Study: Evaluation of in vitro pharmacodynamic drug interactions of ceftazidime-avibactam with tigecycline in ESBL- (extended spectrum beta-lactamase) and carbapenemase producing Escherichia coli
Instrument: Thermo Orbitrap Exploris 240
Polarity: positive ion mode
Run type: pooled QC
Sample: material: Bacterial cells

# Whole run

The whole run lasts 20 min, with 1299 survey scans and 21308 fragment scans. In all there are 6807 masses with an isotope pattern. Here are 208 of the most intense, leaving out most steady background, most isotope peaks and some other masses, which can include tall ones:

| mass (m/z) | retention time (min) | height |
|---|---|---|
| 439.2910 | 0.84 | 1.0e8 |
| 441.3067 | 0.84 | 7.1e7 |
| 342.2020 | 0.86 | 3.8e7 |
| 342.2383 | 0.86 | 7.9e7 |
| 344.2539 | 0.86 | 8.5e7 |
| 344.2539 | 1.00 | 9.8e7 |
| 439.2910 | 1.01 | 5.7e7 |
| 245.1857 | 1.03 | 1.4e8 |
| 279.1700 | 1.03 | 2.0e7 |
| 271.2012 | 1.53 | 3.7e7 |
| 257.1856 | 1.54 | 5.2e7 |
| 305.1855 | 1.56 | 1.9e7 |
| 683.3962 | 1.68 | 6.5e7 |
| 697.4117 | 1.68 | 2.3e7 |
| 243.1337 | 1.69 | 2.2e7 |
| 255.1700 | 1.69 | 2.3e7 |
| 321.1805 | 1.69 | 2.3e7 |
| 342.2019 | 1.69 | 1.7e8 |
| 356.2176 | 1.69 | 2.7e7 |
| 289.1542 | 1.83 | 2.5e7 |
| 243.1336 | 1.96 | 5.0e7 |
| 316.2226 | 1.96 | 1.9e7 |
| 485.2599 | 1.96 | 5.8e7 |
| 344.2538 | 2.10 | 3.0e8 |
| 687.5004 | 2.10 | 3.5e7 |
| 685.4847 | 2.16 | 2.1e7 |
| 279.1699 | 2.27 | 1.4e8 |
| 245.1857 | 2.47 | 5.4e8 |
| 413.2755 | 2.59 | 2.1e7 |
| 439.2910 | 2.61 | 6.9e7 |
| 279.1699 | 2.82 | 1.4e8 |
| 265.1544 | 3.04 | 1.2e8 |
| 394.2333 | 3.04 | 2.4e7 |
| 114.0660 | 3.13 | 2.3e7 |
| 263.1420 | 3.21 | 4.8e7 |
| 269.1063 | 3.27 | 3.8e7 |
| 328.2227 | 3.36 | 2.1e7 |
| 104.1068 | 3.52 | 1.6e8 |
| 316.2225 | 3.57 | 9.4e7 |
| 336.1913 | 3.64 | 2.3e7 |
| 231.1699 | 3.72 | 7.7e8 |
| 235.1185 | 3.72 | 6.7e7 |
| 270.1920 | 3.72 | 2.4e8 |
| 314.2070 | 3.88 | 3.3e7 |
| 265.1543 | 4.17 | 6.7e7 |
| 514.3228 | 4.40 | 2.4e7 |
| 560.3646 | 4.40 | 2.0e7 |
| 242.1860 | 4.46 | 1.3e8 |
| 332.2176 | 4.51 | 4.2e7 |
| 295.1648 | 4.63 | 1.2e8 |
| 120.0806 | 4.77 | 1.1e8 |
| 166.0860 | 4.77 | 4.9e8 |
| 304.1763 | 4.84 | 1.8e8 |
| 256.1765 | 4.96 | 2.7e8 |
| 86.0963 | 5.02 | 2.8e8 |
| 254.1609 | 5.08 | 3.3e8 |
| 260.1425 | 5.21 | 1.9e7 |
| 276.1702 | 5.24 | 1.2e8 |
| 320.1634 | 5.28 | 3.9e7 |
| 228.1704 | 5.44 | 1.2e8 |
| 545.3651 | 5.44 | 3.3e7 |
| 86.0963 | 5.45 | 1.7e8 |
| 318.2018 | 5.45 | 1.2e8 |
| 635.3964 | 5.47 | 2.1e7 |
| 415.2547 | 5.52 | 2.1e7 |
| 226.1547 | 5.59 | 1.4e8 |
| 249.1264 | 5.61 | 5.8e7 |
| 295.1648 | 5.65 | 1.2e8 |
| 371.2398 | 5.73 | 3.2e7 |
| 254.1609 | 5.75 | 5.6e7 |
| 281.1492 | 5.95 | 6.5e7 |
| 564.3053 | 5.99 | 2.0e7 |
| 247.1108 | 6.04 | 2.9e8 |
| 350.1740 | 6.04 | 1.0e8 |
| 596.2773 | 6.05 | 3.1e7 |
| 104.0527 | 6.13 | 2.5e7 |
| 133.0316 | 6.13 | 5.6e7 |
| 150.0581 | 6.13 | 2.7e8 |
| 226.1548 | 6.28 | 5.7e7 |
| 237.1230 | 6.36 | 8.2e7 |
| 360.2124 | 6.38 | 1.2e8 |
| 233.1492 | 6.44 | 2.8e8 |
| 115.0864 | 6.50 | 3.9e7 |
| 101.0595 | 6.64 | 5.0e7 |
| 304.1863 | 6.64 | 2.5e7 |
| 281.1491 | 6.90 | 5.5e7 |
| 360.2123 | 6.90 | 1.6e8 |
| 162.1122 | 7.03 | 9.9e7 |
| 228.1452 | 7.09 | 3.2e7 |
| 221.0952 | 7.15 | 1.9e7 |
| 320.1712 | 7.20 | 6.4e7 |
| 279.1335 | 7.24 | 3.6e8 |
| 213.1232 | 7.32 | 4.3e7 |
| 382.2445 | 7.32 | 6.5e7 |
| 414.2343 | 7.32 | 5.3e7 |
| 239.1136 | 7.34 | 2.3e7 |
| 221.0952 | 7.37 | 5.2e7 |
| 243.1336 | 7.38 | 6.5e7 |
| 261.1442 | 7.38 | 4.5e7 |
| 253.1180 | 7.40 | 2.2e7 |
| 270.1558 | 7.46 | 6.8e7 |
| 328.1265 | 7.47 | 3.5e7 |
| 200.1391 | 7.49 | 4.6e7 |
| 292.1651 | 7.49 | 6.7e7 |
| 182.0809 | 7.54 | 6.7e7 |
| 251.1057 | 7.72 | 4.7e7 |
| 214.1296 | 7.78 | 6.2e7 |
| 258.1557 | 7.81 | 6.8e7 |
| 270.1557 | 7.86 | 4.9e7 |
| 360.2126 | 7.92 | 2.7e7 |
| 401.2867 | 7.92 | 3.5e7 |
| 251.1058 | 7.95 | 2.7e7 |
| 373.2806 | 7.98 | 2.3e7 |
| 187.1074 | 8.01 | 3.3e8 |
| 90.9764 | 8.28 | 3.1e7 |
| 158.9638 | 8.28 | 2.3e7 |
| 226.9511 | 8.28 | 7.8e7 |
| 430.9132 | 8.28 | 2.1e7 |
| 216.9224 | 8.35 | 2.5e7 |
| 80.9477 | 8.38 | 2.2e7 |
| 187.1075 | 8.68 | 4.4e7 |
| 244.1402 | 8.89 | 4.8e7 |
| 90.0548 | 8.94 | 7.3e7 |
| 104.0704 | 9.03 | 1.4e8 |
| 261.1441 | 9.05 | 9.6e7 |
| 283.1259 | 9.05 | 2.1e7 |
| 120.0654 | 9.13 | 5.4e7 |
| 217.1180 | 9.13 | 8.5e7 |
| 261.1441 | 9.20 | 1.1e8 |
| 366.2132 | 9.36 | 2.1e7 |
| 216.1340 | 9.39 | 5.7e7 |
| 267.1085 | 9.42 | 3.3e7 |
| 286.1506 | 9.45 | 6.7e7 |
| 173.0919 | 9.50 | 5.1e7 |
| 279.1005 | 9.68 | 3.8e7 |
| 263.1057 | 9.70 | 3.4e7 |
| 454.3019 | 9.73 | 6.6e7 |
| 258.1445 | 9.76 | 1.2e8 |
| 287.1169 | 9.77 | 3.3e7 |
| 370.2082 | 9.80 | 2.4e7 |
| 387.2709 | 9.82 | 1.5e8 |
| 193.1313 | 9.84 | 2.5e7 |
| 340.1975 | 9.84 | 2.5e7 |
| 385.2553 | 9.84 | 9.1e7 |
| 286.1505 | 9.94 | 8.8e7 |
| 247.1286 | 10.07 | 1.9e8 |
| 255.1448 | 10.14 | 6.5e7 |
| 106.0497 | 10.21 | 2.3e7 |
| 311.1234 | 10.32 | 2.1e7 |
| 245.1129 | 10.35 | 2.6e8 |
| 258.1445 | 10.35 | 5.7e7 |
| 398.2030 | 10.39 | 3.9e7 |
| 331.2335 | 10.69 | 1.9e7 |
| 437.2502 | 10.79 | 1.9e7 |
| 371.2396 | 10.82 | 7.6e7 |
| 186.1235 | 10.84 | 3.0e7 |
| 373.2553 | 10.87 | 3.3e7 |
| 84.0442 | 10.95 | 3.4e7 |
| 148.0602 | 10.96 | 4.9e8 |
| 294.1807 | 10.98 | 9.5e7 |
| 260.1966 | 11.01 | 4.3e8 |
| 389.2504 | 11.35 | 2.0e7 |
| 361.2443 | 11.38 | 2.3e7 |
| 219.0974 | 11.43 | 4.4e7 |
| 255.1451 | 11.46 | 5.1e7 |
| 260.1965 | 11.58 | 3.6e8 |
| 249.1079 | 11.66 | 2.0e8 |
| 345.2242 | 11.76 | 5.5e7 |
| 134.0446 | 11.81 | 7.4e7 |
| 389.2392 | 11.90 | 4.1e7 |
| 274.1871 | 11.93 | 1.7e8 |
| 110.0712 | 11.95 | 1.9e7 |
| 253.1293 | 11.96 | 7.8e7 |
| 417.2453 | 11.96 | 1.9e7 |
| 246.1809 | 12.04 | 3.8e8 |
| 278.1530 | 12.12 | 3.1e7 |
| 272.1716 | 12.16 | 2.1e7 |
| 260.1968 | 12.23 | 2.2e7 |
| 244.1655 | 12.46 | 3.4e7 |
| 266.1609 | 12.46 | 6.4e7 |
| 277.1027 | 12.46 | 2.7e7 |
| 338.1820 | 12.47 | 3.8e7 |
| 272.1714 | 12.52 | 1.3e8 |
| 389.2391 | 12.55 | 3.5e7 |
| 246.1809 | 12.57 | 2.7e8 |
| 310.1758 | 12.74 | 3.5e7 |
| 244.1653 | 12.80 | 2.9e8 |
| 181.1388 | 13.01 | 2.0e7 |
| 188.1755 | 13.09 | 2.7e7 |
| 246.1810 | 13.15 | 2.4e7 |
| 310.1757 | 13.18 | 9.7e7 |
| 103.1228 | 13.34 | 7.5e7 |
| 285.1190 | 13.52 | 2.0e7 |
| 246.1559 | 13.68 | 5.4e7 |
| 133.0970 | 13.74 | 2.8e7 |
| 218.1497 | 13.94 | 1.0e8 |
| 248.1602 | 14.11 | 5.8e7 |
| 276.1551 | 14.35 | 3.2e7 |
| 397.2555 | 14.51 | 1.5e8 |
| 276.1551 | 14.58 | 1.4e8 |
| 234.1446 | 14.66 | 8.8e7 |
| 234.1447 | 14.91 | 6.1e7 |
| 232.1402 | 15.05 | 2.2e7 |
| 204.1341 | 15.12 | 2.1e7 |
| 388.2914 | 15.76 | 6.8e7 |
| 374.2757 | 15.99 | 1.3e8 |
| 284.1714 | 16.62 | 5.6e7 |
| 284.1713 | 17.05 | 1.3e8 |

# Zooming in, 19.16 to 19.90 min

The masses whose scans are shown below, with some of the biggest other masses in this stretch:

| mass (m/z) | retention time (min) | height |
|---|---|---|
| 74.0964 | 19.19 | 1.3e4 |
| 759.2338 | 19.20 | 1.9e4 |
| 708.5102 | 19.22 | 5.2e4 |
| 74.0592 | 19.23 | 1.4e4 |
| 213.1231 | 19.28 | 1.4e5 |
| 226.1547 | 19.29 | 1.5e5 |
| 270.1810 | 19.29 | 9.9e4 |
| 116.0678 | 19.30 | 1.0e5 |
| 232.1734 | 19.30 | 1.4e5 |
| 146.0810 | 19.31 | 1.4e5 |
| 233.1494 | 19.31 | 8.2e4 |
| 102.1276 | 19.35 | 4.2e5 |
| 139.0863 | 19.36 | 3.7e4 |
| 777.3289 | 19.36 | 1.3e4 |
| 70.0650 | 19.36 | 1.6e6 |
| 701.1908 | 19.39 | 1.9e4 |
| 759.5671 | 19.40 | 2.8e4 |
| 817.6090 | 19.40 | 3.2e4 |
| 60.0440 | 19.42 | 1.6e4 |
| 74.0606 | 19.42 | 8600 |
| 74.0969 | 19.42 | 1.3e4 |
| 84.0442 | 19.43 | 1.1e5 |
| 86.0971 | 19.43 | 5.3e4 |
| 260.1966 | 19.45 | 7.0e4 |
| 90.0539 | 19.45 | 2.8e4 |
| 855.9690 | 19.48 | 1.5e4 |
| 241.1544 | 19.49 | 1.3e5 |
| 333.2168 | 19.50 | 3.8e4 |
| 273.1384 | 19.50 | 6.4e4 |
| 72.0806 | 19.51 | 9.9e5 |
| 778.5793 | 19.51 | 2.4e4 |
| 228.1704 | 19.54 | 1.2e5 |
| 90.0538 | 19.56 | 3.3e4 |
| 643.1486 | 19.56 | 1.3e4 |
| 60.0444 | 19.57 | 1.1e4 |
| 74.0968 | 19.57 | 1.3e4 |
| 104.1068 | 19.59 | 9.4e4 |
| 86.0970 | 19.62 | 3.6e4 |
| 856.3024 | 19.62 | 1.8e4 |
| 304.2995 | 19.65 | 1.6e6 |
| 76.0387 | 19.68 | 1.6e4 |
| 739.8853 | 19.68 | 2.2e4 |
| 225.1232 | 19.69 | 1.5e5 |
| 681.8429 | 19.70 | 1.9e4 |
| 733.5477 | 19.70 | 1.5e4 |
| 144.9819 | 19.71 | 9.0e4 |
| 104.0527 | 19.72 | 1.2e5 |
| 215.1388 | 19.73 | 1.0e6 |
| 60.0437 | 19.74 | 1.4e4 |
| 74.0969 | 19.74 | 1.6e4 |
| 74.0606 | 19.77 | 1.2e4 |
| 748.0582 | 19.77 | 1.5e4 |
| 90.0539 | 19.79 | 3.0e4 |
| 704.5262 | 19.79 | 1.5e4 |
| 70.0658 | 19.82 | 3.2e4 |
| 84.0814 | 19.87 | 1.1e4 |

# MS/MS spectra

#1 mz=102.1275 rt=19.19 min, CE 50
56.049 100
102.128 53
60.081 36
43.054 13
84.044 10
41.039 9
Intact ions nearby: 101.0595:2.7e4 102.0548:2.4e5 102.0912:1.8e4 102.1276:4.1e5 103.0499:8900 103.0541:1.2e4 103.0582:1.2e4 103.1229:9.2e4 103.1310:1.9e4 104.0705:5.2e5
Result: Composition C6H16N+; not identified further.

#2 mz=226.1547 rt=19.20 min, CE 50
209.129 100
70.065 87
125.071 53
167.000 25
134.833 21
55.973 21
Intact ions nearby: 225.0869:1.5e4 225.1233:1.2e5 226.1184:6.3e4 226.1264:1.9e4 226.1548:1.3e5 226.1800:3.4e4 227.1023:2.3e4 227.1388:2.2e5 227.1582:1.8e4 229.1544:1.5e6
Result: Ion C11H20N3O2+, likely [M+H]+ of C11H19N3O2; structure open. Class: Carboxylic acids and derivatives.
Peak formulas, by exact mass:
- 70.065: C4H8N+
- 125.071: C6H9N2O+
- 209.129: C11H17N2O2+

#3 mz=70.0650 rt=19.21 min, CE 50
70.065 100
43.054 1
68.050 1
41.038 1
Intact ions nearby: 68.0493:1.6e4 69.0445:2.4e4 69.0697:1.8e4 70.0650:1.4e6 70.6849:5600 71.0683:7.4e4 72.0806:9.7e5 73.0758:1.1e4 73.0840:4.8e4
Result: Composition C4H8N+; not identified further.
Peak formulas, by exact mass:
- 41.038: C3H5+
- 43.054: C3H7+
- 70.065: C4H8N+ precursor

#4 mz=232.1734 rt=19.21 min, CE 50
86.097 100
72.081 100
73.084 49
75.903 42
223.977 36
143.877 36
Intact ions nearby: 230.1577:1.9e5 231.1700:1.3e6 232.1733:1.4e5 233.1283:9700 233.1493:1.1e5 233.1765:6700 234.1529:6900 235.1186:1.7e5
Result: Tentatively ValylIsoleucine, CCC(C)C(NC(=O)C(N)C(C)C)C(=O)O or a related isomer (C11H22N2O3, [M+H]+). Class: Carboxylic acids and derivatives. What was isolated is the M+1 isotope of that ion.

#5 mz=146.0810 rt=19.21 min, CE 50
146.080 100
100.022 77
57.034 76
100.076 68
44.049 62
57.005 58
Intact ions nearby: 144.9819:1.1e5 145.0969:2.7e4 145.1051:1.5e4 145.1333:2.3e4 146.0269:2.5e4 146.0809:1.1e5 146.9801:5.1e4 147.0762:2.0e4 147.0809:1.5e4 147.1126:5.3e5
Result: Ion C6H12NO3+, likely [M+H]+ of C6H11NO3; structure open. Class: Carboxylic acids and derivatives.
Candidates for C6H11NO3 [M+H]+, with the chance of each:
- N-(2-Carboxymethyl)-morpholine, O=C(O)CN1CCOCC1 (10%)
- N-(2-hydroxy-3-oxopentyl)formamide, CCC(=O)C(O)CNC=O (3%)
- other (87%)
Peak formulas, by exact mass:
- 44.049: C2H6N+
- 57.034: C3H5O+
- 100.076: C5H10NO+
- 146.080: C6H12NO3+ precursor

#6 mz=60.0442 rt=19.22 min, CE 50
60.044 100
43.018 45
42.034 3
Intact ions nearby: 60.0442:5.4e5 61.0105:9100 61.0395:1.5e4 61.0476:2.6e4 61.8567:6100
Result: Composition C2H6NO+; not identified further. Class: Carboximidic acids and derivatives.
Peak formulas, by exact mass:
- 42.034: C2H4N+
- 43.018: C2H3O+
- 60.044: C2H6NO+ precursor

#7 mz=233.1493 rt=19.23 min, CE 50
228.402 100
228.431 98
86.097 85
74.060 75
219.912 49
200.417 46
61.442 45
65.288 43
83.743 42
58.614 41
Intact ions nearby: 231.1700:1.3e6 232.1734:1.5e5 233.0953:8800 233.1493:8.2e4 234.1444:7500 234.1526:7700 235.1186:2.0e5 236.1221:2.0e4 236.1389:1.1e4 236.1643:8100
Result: Composition C10H21N2O4+; not identified further. Some main peaks are unassigned, so the spectrum may be mixed.

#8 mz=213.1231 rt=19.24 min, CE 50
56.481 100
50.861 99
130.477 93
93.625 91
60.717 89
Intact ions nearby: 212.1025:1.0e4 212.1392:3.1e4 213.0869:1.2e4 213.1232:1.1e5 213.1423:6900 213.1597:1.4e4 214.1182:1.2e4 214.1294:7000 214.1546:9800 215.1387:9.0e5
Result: Ion formula probably C10H17N2O3+. This scan alone may not settle the call. Some main peaks are unassigned, so the spectrum may be mixed.

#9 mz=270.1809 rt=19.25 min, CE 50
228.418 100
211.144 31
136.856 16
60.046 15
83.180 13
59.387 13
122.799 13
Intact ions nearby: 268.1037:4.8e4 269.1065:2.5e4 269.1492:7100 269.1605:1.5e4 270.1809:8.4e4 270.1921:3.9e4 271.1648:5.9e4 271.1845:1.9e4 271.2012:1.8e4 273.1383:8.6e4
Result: Composition C13H24N3O3+; not identified further. This scan alone may not settle the call. Some main peaks are unassigned, so the spectrum may be mixed.

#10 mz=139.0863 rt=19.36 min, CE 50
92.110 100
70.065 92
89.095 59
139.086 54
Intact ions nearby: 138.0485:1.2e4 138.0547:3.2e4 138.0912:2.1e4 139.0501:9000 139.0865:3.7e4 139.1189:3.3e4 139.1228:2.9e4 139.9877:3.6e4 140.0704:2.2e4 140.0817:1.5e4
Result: Ion formula probably C7H11N2O+. The spectrum may be mixed.

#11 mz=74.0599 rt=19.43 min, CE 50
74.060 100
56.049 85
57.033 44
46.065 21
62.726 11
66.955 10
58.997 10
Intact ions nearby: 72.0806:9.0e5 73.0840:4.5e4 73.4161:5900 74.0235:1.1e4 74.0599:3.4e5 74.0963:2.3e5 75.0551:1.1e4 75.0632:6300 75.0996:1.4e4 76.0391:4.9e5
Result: Ion C3H8NO+, likely [M+H]+ of C3H7NO; structure open.
Candidates for C3H7NO [M+H]+, with the chance of each:
- Aminoacetone, CC(=O)CN (39%)
- Propanamide, CCC(N)=O (9%)
- 2-aminoprop-2-en-1-ol, C=C(N)CO (3%)
- other (49%)
Peak formulas, by exact mass:
- 46.065: C2H8N+
- 56.049: C3H6N+
- 57.033: C3H5O+
- 74.060: C3H8NO+ precursor

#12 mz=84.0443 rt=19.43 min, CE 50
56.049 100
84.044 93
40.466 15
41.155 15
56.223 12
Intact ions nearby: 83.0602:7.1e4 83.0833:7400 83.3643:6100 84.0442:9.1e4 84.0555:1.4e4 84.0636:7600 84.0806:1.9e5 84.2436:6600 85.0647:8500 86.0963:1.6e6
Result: Ion C4H6NO+, likely [M+H]+ of C4H5NO; structure open. This scan alone may not settle the call. The spectrum may be mixed.
Peak formulas, by exact mass:
- 56.049: C3H6N+
- 84.044: C4H6NO+ precursor

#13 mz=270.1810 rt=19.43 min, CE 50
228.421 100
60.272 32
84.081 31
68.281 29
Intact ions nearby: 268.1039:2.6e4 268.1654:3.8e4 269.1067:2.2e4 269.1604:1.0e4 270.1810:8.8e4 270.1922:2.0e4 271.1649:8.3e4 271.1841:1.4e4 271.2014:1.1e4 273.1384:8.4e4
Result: Composition C13H24N3O3+; not identified further. This scan alone may not settle the call. Some main peaks are unassigned, so the spectrum may be mixed.

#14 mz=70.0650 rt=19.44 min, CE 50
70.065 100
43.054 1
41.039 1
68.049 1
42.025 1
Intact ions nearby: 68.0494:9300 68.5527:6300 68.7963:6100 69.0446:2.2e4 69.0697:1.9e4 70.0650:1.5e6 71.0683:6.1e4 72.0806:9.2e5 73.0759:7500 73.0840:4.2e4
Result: Composition C4H8N+; not identified further.
Peak formulas, by exact mass:
- 41.039: C3H5+
- 43.054: C3H7+
- 70.065: C4H8N+ precursor

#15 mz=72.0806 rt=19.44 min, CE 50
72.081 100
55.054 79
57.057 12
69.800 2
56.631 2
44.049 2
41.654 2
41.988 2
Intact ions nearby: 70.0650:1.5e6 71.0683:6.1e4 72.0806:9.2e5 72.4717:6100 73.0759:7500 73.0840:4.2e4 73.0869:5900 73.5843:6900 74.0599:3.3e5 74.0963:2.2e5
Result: Composition C4H10N+; not identified further.
Peak formulas, by exact mass:
- 55.054: C4H7+
- 72.081: C4H10N+ precursor

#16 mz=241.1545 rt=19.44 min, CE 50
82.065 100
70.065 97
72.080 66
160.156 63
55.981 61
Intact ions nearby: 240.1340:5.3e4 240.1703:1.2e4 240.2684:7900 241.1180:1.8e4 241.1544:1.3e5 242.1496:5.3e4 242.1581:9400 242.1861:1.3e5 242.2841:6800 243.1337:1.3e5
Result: Ion formula probably C12H21N2O3+.
Peak formulas, by exact mass:
- 70.065: C4H8N+
- 72.080: C4H10N+
- 82.065: C5H8N+

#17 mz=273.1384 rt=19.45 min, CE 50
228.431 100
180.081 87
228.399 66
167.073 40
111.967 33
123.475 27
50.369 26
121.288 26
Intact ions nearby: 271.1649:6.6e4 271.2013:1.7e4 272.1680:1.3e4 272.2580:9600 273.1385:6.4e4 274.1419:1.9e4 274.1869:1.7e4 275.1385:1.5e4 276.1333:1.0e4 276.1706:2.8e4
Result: Ion formula probably C19H17N2+. This scan alone may not settle the call. Some main peaks are unassigned, so the spectrum may be mixed.

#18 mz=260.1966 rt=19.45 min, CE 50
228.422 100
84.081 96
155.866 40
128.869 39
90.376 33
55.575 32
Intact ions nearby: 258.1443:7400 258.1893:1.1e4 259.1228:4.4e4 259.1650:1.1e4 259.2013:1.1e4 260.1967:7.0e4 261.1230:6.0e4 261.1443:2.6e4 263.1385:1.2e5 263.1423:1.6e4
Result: Composition C12H26N3O3+; not identified further. This scan alone may not settle the call. Some main peaks are unassigned, so the spectrum may be mixed.

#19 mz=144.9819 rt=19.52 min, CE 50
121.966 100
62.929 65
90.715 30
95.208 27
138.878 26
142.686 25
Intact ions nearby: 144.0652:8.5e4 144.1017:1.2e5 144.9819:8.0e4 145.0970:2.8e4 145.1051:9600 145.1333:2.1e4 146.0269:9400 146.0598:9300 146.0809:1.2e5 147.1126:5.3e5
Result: Likely inorganic or metal-containing ion. This scan alone may not settle the call.

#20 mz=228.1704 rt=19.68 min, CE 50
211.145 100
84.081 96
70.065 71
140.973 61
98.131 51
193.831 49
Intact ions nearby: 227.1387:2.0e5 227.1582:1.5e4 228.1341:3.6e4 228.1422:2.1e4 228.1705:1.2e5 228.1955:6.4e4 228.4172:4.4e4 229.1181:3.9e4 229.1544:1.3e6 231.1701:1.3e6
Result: Composition C11H22N3O2+; not identified further.
Peak formulas, by exact mass:
- 70.065: C4H8N+
- 84.081: C5H10N+
- 211.145: C11H19N2O2+

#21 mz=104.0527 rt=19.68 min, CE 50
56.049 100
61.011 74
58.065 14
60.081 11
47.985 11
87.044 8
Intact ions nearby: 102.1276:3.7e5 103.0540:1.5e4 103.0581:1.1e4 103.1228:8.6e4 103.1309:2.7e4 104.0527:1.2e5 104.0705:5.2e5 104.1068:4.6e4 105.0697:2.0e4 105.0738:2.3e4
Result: Composition C4H10NS+; not identified further. Possibly formed in the source.
Peak formulas, by exact mass:
- 56.049: C3H6N+
- 58.065: C3H8N+
- 60.081: C3H10N+
- 61.011: C2H5S+

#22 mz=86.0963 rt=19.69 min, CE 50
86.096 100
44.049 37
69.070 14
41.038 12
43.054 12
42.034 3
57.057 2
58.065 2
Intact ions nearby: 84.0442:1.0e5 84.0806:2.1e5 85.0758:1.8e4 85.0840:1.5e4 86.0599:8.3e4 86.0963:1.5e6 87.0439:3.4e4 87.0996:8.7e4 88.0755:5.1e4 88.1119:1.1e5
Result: Composition C5H12N+; not identified further.
Peak formulas, by exact mass:
- 41.038: C3H5+
- 42.034: C2H4N+
- 43.054: C3H7+
- 44.049: C2H6N+
- 58.065: C3H8N+
- 69.070: C5H9+
- 86.096: C5H12N+ precursor

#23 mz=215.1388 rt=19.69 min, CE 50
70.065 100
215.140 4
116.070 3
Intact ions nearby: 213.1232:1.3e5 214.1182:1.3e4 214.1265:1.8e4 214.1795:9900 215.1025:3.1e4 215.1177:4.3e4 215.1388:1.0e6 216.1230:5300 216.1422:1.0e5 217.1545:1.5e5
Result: Ion C10H19N2O3+, likely [M+H]+ of C10H18N2O3; structure open. Class: Carboxylic acids and derivatives.
Candidates for C10H18N2O3 [M+H]+, with the chance of each:
- H-Pro-Val-OH, CC(C)C(NC(=O)C1CCCN1)C(=O)O (11%)
- other (89%)
Peak formulas, by exact mass:
- 70.065: C4H8N+
- 215.140: C10H19N2O3+ precursor

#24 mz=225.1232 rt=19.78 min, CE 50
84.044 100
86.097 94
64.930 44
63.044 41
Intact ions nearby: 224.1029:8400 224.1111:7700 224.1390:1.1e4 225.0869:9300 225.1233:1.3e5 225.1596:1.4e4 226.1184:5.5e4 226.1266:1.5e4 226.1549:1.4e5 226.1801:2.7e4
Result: Composition C11H17N2O3+; not identified further.
Candidates for C11H18N2O4 [M+H-H2O]+, with the chance of each:
- Pyroglutamylleucine, CC(C)CC(NC(=O)C1CCC(=O)N1)C(=O)O (15%)
- other (85%)
Peak formulas, by exact mass:
- 63.044: C2H7O2+
- 84.044: C4H6NO+
- 86.097: C5H12N+

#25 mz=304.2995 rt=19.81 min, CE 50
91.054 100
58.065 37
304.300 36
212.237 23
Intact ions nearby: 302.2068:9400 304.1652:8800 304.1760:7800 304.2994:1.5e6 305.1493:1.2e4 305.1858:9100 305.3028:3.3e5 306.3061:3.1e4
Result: Composition C21H38N+; not identified further. Class: Benzene and substituted derivatives.
Peak formulas, by exact mass:
- 58.065: C3H8N+
- 91.054: C7H7+
- 212.237: C14H30N+
- 304.300: C21H38N+ precursor

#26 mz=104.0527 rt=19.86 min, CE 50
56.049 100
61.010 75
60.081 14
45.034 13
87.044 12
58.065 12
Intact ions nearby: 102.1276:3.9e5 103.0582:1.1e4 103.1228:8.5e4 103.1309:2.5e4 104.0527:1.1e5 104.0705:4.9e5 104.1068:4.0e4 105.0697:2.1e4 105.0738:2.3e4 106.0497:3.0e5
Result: Composition C4H10NS+; not identified further. Possibly formed in the source.
Peak formulas, by exact mass:
- 56.049: C3H6N+
- 58.065: C3H8N+
- 60.081: C3H10N+
- 61.010: C2H5S+

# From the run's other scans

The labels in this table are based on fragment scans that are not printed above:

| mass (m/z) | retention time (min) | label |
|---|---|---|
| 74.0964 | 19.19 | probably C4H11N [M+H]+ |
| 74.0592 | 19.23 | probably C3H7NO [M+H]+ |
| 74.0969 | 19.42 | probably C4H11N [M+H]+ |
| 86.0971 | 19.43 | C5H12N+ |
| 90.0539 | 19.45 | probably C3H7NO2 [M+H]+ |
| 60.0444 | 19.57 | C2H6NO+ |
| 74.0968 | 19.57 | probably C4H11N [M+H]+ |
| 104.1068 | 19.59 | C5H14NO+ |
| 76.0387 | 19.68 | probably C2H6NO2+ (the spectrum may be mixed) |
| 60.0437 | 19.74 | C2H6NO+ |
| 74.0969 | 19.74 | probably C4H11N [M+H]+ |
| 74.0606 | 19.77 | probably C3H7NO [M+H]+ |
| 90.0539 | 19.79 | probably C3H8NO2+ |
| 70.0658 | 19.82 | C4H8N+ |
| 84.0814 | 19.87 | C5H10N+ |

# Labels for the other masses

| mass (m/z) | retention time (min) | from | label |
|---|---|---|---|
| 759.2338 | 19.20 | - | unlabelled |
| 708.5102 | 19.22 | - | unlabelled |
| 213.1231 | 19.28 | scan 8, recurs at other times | tentatively C10H17N2O3+ (the spectrum may be mixed) (perhaps background, or a peak's tail) |
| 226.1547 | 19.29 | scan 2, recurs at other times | probably C11H19N3O2 [M+H]+ (perhaps background, or a peak's tail) |
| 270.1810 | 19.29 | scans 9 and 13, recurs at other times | probably C13H24N3O3+ (the spectrum may be mixed) (perhaps background, or a peak's tail) |
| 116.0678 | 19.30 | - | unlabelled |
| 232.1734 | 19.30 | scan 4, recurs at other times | perhaps an isotope peak of C11H23N2O3+ (perhaps background, or a peak's tail) |
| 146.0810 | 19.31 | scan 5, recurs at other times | probably C6H11NO3 [M+H]+ (perhaps background, or a peak's tail) |
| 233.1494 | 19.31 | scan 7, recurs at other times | probably C10H21N2O4+ (the spectrum may be mixed) (perhaps background, or a peak's tail) |
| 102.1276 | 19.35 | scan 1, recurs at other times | probably C6H16N+ (perhaps background, or a peak's tail) |
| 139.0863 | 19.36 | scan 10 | tentatively C7H11N2O+ (the spectrum may be mixed) |
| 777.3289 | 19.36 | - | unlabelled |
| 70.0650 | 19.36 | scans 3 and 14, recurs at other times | C4H8N+ (perhaps background, or a peak's tail) |
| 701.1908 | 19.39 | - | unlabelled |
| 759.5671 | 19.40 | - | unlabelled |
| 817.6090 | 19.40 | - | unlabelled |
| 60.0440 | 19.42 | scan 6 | C2H6NO+ |
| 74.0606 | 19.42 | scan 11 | probably C3H7NO [M+H]+ |
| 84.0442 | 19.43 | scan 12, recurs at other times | probably C4H5NO [M+H]+ (the spectrum may be mixed) (perhaps background, or a peak's tail) |
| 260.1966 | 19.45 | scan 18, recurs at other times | probably C12H26N3O3+ (the spectrum may be mixed) (perhaps background, or a peak's tail) |
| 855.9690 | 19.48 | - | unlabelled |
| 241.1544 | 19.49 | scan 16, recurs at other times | tentatively C12H21N2O3+ (perhaps background, or a peak's tail) |
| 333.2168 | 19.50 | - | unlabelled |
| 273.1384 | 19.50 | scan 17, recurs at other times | tentatively C19H17N2+ (the spectrum may be mixed) (perhaps background, or a peak's tail) |
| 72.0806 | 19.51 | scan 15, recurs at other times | C4H10N+ (perhaps background, or a peak's tail) |
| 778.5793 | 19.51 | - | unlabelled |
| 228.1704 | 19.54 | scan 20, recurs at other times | C11H22N3O2+ (perhaps background, or a peak's tail) |
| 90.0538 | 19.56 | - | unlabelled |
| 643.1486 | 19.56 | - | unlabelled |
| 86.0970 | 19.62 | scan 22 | C5H12N+ |
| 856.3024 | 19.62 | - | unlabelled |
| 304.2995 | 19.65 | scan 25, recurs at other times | C21H38N+ (perhaps background, or a peak's tail) |
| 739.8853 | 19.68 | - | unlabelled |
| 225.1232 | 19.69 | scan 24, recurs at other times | C11H17N2O3+ (perhaps background, or a peak's tail) |
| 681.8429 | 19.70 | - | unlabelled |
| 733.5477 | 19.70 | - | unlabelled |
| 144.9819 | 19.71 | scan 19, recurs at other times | probably an inorganic or metal-containing ion (perhaps background, or a peak's tail) |
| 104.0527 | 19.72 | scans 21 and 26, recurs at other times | C4H10NS+ (perhaps background, or a peak's tail) |
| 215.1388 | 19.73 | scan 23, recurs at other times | probably C10H18N2O3 [M+H]+ (perhaps background, or a peak's tail) |
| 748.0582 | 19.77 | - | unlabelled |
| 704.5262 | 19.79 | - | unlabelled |